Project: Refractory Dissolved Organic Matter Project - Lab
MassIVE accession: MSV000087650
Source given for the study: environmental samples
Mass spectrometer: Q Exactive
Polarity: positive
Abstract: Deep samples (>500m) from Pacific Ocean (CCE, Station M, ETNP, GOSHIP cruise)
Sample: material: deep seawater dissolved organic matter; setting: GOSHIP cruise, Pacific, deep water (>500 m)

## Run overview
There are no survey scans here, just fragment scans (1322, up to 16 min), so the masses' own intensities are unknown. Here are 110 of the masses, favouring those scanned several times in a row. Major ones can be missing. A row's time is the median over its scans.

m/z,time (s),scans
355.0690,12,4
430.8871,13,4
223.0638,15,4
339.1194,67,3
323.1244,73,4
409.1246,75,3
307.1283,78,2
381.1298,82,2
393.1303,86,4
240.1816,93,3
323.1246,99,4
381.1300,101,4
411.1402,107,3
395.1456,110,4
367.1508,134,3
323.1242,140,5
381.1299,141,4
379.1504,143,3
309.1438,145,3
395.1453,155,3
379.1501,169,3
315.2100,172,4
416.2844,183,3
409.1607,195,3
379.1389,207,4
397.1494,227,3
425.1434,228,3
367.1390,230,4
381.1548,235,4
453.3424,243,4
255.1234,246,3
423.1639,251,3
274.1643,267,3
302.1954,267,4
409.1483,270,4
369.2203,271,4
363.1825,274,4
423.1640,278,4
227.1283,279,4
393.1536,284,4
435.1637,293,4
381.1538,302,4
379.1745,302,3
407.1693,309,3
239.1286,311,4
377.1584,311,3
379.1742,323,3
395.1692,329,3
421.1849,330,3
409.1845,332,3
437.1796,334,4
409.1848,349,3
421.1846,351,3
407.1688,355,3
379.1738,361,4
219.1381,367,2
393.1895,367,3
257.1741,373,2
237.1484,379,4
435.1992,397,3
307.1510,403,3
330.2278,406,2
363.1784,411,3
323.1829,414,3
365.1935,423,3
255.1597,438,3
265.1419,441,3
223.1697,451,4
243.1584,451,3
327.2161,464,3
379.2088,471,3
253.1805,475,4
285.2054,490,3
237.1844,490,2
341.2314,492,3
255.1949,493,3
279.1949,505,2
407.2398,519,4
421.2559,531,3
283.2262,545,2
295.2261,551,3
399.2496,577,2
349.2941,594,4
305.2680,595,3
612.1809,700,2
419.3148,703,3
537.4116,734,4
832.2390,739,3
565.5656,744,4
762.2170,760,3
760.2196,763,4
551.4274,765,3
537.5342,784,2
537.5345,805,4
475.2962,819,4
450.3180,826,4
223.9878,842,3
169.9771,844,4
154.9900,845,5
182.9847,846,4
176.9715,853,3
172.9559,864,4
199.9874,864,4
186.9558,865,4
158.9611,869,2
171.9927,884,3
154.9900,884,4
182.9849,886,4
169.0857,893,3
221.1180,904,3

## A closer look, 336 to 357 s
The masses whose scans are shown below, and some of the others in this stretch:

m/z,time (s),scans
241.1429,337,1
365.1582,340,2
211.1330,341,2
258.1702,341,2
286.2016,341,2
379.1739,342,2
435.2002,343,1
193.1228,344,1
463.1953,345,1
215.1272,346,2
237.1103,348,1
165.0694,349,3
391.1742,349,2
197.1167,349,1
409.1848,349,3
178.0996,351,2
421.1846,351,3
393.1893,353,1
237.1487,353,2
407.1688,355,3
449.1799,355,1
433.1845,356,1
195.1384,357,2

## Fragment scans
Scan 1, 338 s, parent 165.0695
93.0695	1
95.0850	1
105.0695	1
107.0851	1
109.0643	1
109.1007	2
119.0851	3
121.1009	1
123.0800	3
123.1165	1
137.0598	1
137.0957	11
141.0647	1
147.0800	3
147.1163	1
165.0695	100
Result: Unassigned.

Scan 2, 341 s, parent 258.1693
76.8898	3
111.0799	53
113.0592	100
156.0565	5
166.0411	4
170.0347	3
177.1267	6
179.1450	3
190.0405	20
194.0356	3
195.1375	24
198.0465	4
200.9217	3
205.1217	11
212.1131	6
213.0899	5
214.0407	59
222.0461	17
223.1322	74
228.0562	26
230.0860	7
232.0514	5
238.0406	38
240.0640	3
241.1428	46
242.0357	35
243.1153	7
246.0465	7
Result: Ion formula C13H24NO4+; adduct and structure open. This scan alone may not settle the call.
Peak formulas, by exact mass:
- 241.1428: C13H21O4+ loss of NH3
- 223.1322: C13H19O3+ loss of H2O + NH3
- 205.1217: C13H17O2+ loss of 2 H2O + NH3
- 195.1375: C12H19O2+ loss of CH5NO2
- 177.1267: C12H17O+
- 113.0592: C6H9O2+
- 111.0799: C7H11O+

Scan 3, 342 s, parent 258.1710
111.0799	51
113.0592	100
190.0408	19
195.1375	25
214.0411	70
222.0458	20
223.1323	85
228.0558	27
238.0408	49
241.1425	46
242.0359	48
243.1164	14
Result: Fragments with one fitting formula: 113.0592 C6H9O2+, 111.0799 C7H11O+.

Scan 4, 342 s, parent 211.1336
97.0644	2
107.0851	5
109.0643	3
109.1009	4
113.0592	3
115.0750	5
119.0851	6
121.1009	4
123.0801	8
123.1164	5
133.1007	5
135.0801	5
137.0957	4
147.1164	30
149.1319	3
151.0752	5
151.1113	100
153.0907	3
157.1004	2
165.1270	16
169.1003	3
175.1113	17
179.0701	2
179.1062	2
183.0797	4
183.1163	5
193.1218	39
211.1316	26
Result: Losses from the precursor: H2O to 193.1218, 2 H2O to 175.1113, C2H4O2 to 151.1113, CH2O2 + H2O to 147.1164. Fragments with one fitting formula: 165.1270 C11H17O+, 151.1113 C10H15O+, 147.1164 C11H15+, 133.1007 C10H13+, 123.1164 C9H15+, 123.0801 C8H11O+, 119.0851 C9H11+, 115.0750 C6H11O2+, 107.0851 C8H11+.

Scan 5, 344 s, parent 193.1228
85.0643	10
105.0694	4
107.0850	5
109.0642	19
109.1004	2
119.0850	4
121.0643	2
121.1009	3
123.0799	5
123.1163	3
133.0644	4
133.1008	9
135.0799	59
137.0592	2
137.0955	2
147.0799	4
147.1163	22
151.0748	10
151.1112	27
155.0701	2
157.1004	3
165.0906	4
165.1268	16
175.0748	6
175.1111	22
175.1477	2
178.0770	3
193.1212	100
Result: Ion formula C12H17O2+; adduct and structure open.
Peak formulas, by exact mass:
- 193.1212: precursor
- 175.1111: C12H15O+ loss of H2O
- 165.1268: C11H17O+ loss of CO
- 165.0906: C10H13O2+ loss of C2H4
- 157.1004: C12H13+ loss of 2 H2O
- 151.1112: C10H15O+ loss of C2H2O
- 151.0748: C9H11O2+ loss of C3H6
- 147.1163: C11H15+ loss of CH2O2
- 147.0799: C10H11O+ loss of C2H6O
- 135.0799: C9H11O+ loss of C3H6O
- 133.1008: C10H13+ loss of C2H4O2
- 133.0644: C9H9O+ loss of C3H8O
- 123.1163: C9H15+ loss of C3H2O2
- 123.0799: C8H11O+ loss of C4H6O
- 121.1009: C9H13+ loss of C3H4O2
- 119.0850: C9H11+ loss of C3H6O2
- 109.0642: C7H9O+ loss of C5H8O
- 107.0850: C8H11+ loss of C4H6O2
- 105.0694: C8H9+ loss of C4H8O2
- 85.0643: C5H9O+

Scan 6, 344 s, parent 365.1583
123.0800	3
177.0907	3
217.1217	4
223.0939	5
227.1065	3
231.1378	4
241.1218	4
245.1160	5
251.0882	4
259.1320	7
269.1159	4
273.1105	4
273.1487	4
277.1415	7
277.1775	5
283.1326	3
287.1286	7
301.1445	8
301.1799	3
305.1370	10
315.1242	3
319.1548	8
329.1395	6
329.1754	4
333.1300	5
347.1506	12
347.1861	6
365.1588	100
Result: Ion formula C19H25O7+; adduct and structure open. This scan alone may not settle the call.

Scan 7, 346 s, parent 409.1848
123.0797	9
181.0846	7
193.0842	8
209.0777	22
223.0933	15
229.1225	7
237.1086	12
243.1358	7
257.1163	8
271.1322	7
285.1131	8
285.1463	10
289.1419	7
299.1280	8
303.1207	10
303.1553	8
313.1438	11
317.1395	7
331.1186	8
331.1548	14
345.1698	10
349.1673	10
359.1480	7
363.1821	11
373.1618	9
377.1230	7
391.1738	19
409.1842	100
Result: C21H29O8+; most likely C21H28O8 as [M+H]+. No structure assigned.

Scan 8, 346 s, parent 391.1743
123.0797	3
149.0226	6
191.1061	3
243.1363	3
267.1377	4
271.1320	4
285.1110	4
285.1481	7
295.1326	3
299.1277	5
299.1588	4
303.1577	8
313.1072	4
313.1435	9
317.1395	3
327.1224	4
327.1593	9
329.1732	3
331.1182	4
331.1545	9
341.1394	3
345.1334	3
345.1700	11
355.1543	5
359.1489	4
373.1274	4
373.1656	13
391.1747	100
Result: Appears at about the same time as scan 7, and together they fit one molecule, C21H28O8, as [M+H]+ there and [M+H-H2O]+ here. The ion is then C21H27O7+.

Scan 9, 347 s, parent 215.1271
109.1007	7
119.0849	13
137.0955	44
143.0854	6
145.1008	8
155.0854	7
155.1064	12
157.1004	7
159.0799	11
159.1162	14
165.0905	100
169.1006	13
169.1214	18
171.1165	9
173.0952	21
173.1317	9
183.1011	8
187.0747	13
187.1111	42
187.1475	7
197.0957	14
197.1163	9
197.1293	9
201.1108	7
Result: C11H19O4+; most likely C11H18O4 as [M+H]+. No structure assigned.
Peak formulas, by exact mass:
- 201.1108: C10H17O4+ loss of CH2
- 197.1163: C11H17O3+ loss of H2O
- 183.1011: C10H15O3+ loss of CH4O
- 169.1214: C10H17O2+ loss of CH2O2
- 165.0905: C10H13O2+
- 155.1064: C9H15O2+ loss of C2H4O2
- 143.0854: C11H11+
- 137.0955: C9H13O+ loss of C2H6O3
- 119.0849: C9H11+
- 109.1007: C8H13+

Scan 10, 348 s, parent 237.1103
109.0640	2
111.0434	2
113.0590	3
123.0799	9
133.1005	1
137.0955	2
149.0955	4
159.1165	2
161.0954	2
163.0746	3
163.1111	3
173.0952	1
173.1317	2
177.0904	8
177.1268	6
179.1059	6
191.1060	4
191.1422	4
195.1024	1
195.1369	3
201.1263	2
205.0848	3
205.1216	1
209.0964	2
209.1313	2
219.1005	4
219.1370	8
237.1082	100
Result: Ion formula probably C11H18NaO4+.
Peak formulas, by exact mass:
- 237.1082: precursor
- 179.1059: C11H15O2+
- 177.0904: C11H13O2+
- 163.1111: C11H15O+
- 163.0746: C10H11O2+
- 161.0954: C11H13O+
- 149.0955: C10H13O+
- 137.0955: C9H13O+
- 133.1005: C10H13+
- 123.0799: C8H11O+
- 113.0590: C6H9O2+
- 111.0434: C6H7O2+
- 109.0640: C7H9O+

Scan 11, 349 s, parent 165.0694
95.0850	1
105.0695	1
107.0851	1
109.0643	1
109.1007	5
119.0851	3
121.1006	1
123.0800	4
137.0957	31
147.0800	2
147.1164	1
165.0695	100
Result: Unassigned.

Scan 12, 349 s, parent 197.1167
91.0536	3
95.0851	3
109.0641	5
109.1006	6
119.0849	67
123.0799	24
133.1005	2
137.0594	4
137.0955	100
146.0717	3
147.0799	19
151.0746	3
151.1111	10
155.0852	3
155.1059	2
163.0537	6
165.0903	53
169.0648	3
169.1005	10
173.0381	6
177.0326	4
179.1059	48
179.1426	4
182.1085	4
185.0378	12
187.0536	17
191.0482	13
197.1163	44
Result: Comes out with scan 9, and the two masses fit one molecule, C11H18O4, as [M+H]+ there and [M+H-H2O]+ here. The ion is then C11H17O3+.
Peak formulas, by exact mass:
- 197.1163: precursor
- 179.1059: C11H15O2+ loss of H2O
- 165.0903: C10H13O2+ loss of CH4O
- 151.1111: C10H15O+ loss of CH2O2
- 147.0799: C10H11O+
- 137.0955: C9H13O+ loss of C2H4O2
- 137.0594: C8H9O2+ loss of C3H8O
- 123.0799: C8H11O+ loss of C3H6O2
- 119.0849: C9H11+ loss of C2H6O3
- 109.1006: C8H13+ loss of C3H4O3
- 109.0641: C7H9O+ loss of C4H8O2

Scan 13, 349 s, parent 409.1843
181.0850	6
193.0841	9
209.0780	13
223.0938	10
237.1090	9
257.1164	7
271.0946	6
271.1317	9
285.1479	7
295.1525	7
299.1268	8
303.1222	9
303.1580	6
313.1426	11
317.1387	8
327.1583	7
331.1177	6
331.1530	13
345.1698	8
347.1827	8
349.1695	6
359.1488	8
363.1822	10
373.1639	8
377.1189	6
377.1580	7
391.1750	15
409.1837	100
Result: C21H29O8+; most likely C21H28O8 as [M+H]+. No structure assigned.
Peak formulas, by exact mass:
- 409.1837: precursor
- 377.1580: C20H25O7+ loss of CH4O
- 373.1639: C21H25O6+ loss of 2 H2O
- 347.1827: C20H27O5+ loss of CH2O3
- 331.1530: C19H23O5+ loss of C2H6O3
- 327.1583: C20H23O4+
- 313.1426: C19H21O4+
- 303.1580: C18H23O4+
- 303.1222: C17H19O5+
- 299.1268: C18H19O4+
- 295.1525: C16H23O5+
- 285.1479: C18H21O3+
- 271.1317: C17H19O3+
- 257.1164: C16H17O3+
- 181.0850: C10H13O3+

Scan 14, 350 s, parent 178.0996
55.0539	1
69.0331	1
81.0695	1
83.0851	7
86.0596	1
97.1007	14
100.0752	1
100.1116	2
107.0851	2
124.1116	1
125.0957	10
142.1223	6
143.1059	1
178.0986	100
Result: Tentatively 8-chlorooctanamide, NC(=O)CCCCCCCCl (C8H16ClNO, [M+H]+). Likely class: Fatty Acyls.
Peak formulas, by exact mass:
- 178.0986: precursor
- 142.1223: C8H16NO+ loss of HCl
- 124.1116: C8H14N+
- 100.1116: C6H14N+ loss of C2H3ClO
- 100.0752: C5H10NO+ loss of C3H7Cl
- 97.1007: C7H13+ loss of CH4ClNO
- 86.0596: C4H8NO+ loss of C4H9Cl
- 83.0851: C6H11+ loss of C2H6ClNO
- 81.0695: C6H9+
- 69.0331: C4H5O+
- 55.0539: C4H7+
Candidates for C8H16ClNO [M+H]+, with the chance of each:
- 64% 8-chlorooctanamide, NC(=O)CCCCCCCCl
- 36% not listed

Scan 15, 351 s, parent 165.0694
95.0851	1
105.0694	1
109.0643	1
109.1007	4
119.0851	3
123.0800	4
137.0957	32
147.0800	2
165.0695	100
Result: Unassigned.

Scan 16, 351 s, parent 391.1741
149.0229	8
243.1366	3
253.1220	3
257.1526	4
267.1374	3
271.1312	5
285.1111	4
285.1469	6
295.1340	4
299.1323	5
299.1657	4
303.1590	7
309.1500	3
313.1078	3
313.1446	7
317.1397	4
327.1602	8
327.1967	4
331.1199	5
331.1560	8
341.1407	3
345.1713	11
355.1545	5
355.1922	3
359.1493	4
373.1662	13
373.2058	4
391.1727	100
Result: Appears at about the same time as scan 7, and together they fit one molecule, C21H28O8, as [M+H]+ there and [M+H-H2O]+ here. The ion is then C21H27O7+.

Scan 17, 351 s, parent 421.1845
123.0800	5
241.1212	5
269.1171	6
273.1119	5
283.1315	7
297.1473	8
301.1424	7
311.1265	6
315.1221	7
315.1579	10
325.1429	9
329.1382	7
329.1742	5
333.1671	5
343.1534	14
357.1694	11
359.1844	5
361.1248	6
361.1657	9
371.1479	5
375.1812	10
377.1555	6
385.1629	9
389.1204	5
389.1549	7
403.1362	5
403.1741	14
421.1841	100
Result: C22H29O8+; most likely C22H28O8 as [M+H]+. No structure assigned.
Peak formulas, by exact mass:
- 421.1841: precursor
- 403.1741: C22H27O7+ loss of H2O
- 385.1629: C22H25O6+ loss of 2 H2O
- 371.1479: C21H23O6+
- 359.1844: C21H27O5+ loss of CH2O3
- 343.1534: C20H23O5+ loss of C2H6O3
- 333.1671: C19H25O5+ loss of C3H4O3
- 329.1742: C20H25O4+ loss of C2H4O4
- 325.1429: C20H21O4+
- 315.1579: C19H23O4+
- 315.1221: C18H19O5+
- 311.1265: C19H19O4+
- 301.1424: C18H21O4+
- 297.1473: C19H21O3+
- 283.1315: C18H19O3+
- 273.1119: C16H17O4+
- 241.1212: C16H17O2+
- 123.0800: C8H11O+

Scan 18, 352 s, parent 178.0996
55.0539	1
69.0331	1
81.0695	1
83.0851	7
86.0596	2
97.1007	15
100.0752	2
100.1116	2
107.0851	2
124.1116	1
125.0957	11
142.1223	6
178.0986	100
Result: Tentatively 8-chlorooctanamide, NC(=O)CCCCCCCCl (C8H16ClNO, [M+H]+). Likely class: Fatty Acyls.
Peak formulas, by exact mass:
- 178.0986: precursor
- 142.1223: C8H16NO+ loss of HCl
- 124.1116: C8H14N+
- 100.1116: C6H14N+ loss of C2H3ClO
- 100.0752: C5H10NO+ loss of C3H7Cl
- 97.1007: C7H13+ loss of CH4ClNO
- 86.0596: C4H8NO+ loss of C4H9Cl
- 83.0851: C6H11+ loss of C2H6ClNO
- 81.0695: C6H9+
- 69.0331: C4H5O+
- 55.0539: C4H7+
Candidates for C8H16ClNO [M+H]+, with the chance of each:
- 64% 8-chlorooctanamide, NC(=O)CCCCCCCCl
- 36% not listed

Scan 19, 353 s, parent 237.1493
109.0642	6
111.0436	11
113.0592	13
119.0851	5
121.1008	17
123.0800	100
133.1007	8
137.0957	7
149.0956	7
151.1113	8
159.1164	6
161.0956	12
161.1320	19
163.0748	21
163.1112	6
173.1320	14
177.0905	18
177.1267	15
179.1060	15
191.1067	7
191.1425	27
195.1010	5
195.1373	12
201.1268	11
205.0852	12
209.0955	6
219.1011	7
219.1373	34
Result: Losses from the precursor: H2O to 219.1373, C2H2O to 195.1373, CH2O2 to 191.1425, CH2O2 + H2O to 173.1320. Fragments with one fitting formula: 173.1320 C13H17+, 163.1112 C11H15O+, 161.1320 C12H17+, 159.1164 C12H15+, 151.1113 C10H15O+, 149.0956 C10H13O+, 137.0957 C9H13O+, 133.1007 C10H13+, 123.0800 C8H11O+, 121.1008 C9H13+, 119.0851 C9H11+, 113.0592 C6H9O2+, 111.0436 C6H7O2+, 109.0642 C7H9O+.

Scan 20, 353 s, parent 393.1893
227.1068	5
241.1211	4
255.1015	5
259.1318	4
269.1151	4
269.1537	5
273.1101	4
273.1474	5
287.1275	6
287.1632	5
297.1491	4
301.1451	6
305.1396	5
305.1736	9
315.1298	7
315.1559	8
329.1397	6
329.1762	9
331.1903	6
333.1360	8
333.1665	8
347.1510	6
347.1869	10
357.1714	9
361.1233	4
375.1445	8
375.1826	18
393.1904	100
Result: Ion formula probably C21H29O7+.

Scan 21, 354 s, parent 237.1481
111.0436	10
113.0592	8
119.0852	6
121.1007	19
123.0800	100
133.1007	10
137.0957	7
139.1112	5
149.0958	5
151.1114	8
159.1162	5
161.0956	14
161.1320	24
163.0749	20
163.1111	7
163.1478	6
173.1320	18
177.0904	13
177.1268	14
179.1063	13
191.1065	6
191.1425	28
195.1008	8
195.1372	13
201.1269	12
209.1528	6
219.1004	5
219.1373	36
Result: Ion formula C14H21O3+; adduct and structure open.
Peak formulas, by exact mass:
- 219.1373: C14H19O2+ loss of H2O
- 209.1528: C13H21O2+ loss of CO
- 201.1269: C14H17O+ loss of 2 H2O
- 195.1372: C12H19O2+ loss of C2H2O
- 195.1008: C11H15O3+ loss of C3H6
- 191.1425: C13H19O+ loss of CH2O2
- 191.1065: C12H15O2+ loss of C2H6O
- 179.1063: C11H15O2+ loss of C3H6O
- 177.1268: C12H17O+ loss of C2H4O2
- 177.0904: C11H13O2+ loss of C3H8O
- 173.1320: C13H17+ loss of CH2O2 + H2O
- 163.1478: C12H19+ loss of C2H2O3
- 163.1111: C11H15O+ loss of C3H6O2
- 163.0749: C10H11O2+ loss of C4H10O
- 161.1320: C12H17+ loss of C2H4O3
- 161.0956: C11H13O+ loss of C3H8O2
- 159.1162: C12H15+ loss of C2H6O3
- 151.1114: C10H15O+ loss of C4H6O2
- 149.0958: C10H13O+ loss of C4H8O2
- 139.1112: C9H15O+ loss of C5H6O2
- 137.0957: C9H13O+
- 133.1007: C10H13+
- 123.0800: C8H11O+
- 121.1007: C9H13+
- 119.0852: C9H11+
- 113.0592: C6H9O2+
- 111.0436: C6H7O2+

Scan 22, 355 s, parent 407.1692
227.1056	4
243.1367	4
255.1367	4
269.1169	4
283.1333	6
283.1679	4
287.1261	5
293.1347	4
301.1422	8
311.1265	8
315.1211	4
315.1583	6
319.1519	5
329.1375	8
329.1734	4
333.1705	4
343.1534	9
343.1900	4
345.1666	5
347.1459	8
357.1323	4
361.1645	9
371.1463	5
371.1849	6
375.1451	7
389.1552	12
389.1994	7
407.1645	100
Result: Losses from the precursor: 2 H2O to 371.1463, CH2O2 + H2O to 343.1534, C6H12O6 to 227.1056.

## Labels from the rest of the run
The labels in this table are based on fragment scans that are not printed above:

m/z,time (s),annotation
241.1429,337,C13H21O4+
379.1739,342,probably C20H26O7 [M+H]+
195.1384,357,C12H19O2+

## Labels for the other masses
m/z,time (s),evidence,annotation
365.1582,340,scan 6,probably C19H25O7+
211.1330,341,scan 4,unknown
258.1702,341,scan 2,probably C13H24NO4+
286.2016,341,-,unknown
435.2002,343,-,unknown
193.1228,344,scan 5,C12H17O2+
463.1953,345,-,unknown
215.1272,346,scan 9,probably C11H18O4 [M+H]+
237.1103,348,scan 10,tentatively C11H18NaO4+
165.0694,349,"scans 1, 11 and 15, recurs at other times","unknown (perhaps background, or a peak's tail)"
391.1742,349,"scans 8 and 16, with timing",probably [M+H-H2O]+ of the molecule that gives 409.1848 (C21H28O8)
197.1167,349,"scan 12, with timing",probably [M+H-H2O]+ of the molecule that gives 215.1272 (C11H18O4)
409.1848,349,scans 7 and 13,probably C21H28O8 [M+H]+
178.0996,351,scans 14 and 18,"tentatively 8-chlorooctanamide, C8H16ClNO [M+H]+"
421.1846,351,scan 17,probably C22H28O8 [M+H]+
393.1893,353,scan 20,tentatively C21H29O7+
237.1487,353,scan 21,C14H21O3+
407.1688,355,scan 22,unknown
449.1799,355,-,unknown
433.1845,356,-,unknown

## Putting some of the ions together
- At 346 s, 2 masses probably come from one molecule, C11H18O4: 215.1272 [M+H]+ and 197.1167 [M+H-H2O]+.
- At 349 s, 2 masses probably come from one molecule, C21H28O8: 409.1848 [M+H]+ and 391.1742 [M+H-H2O]+.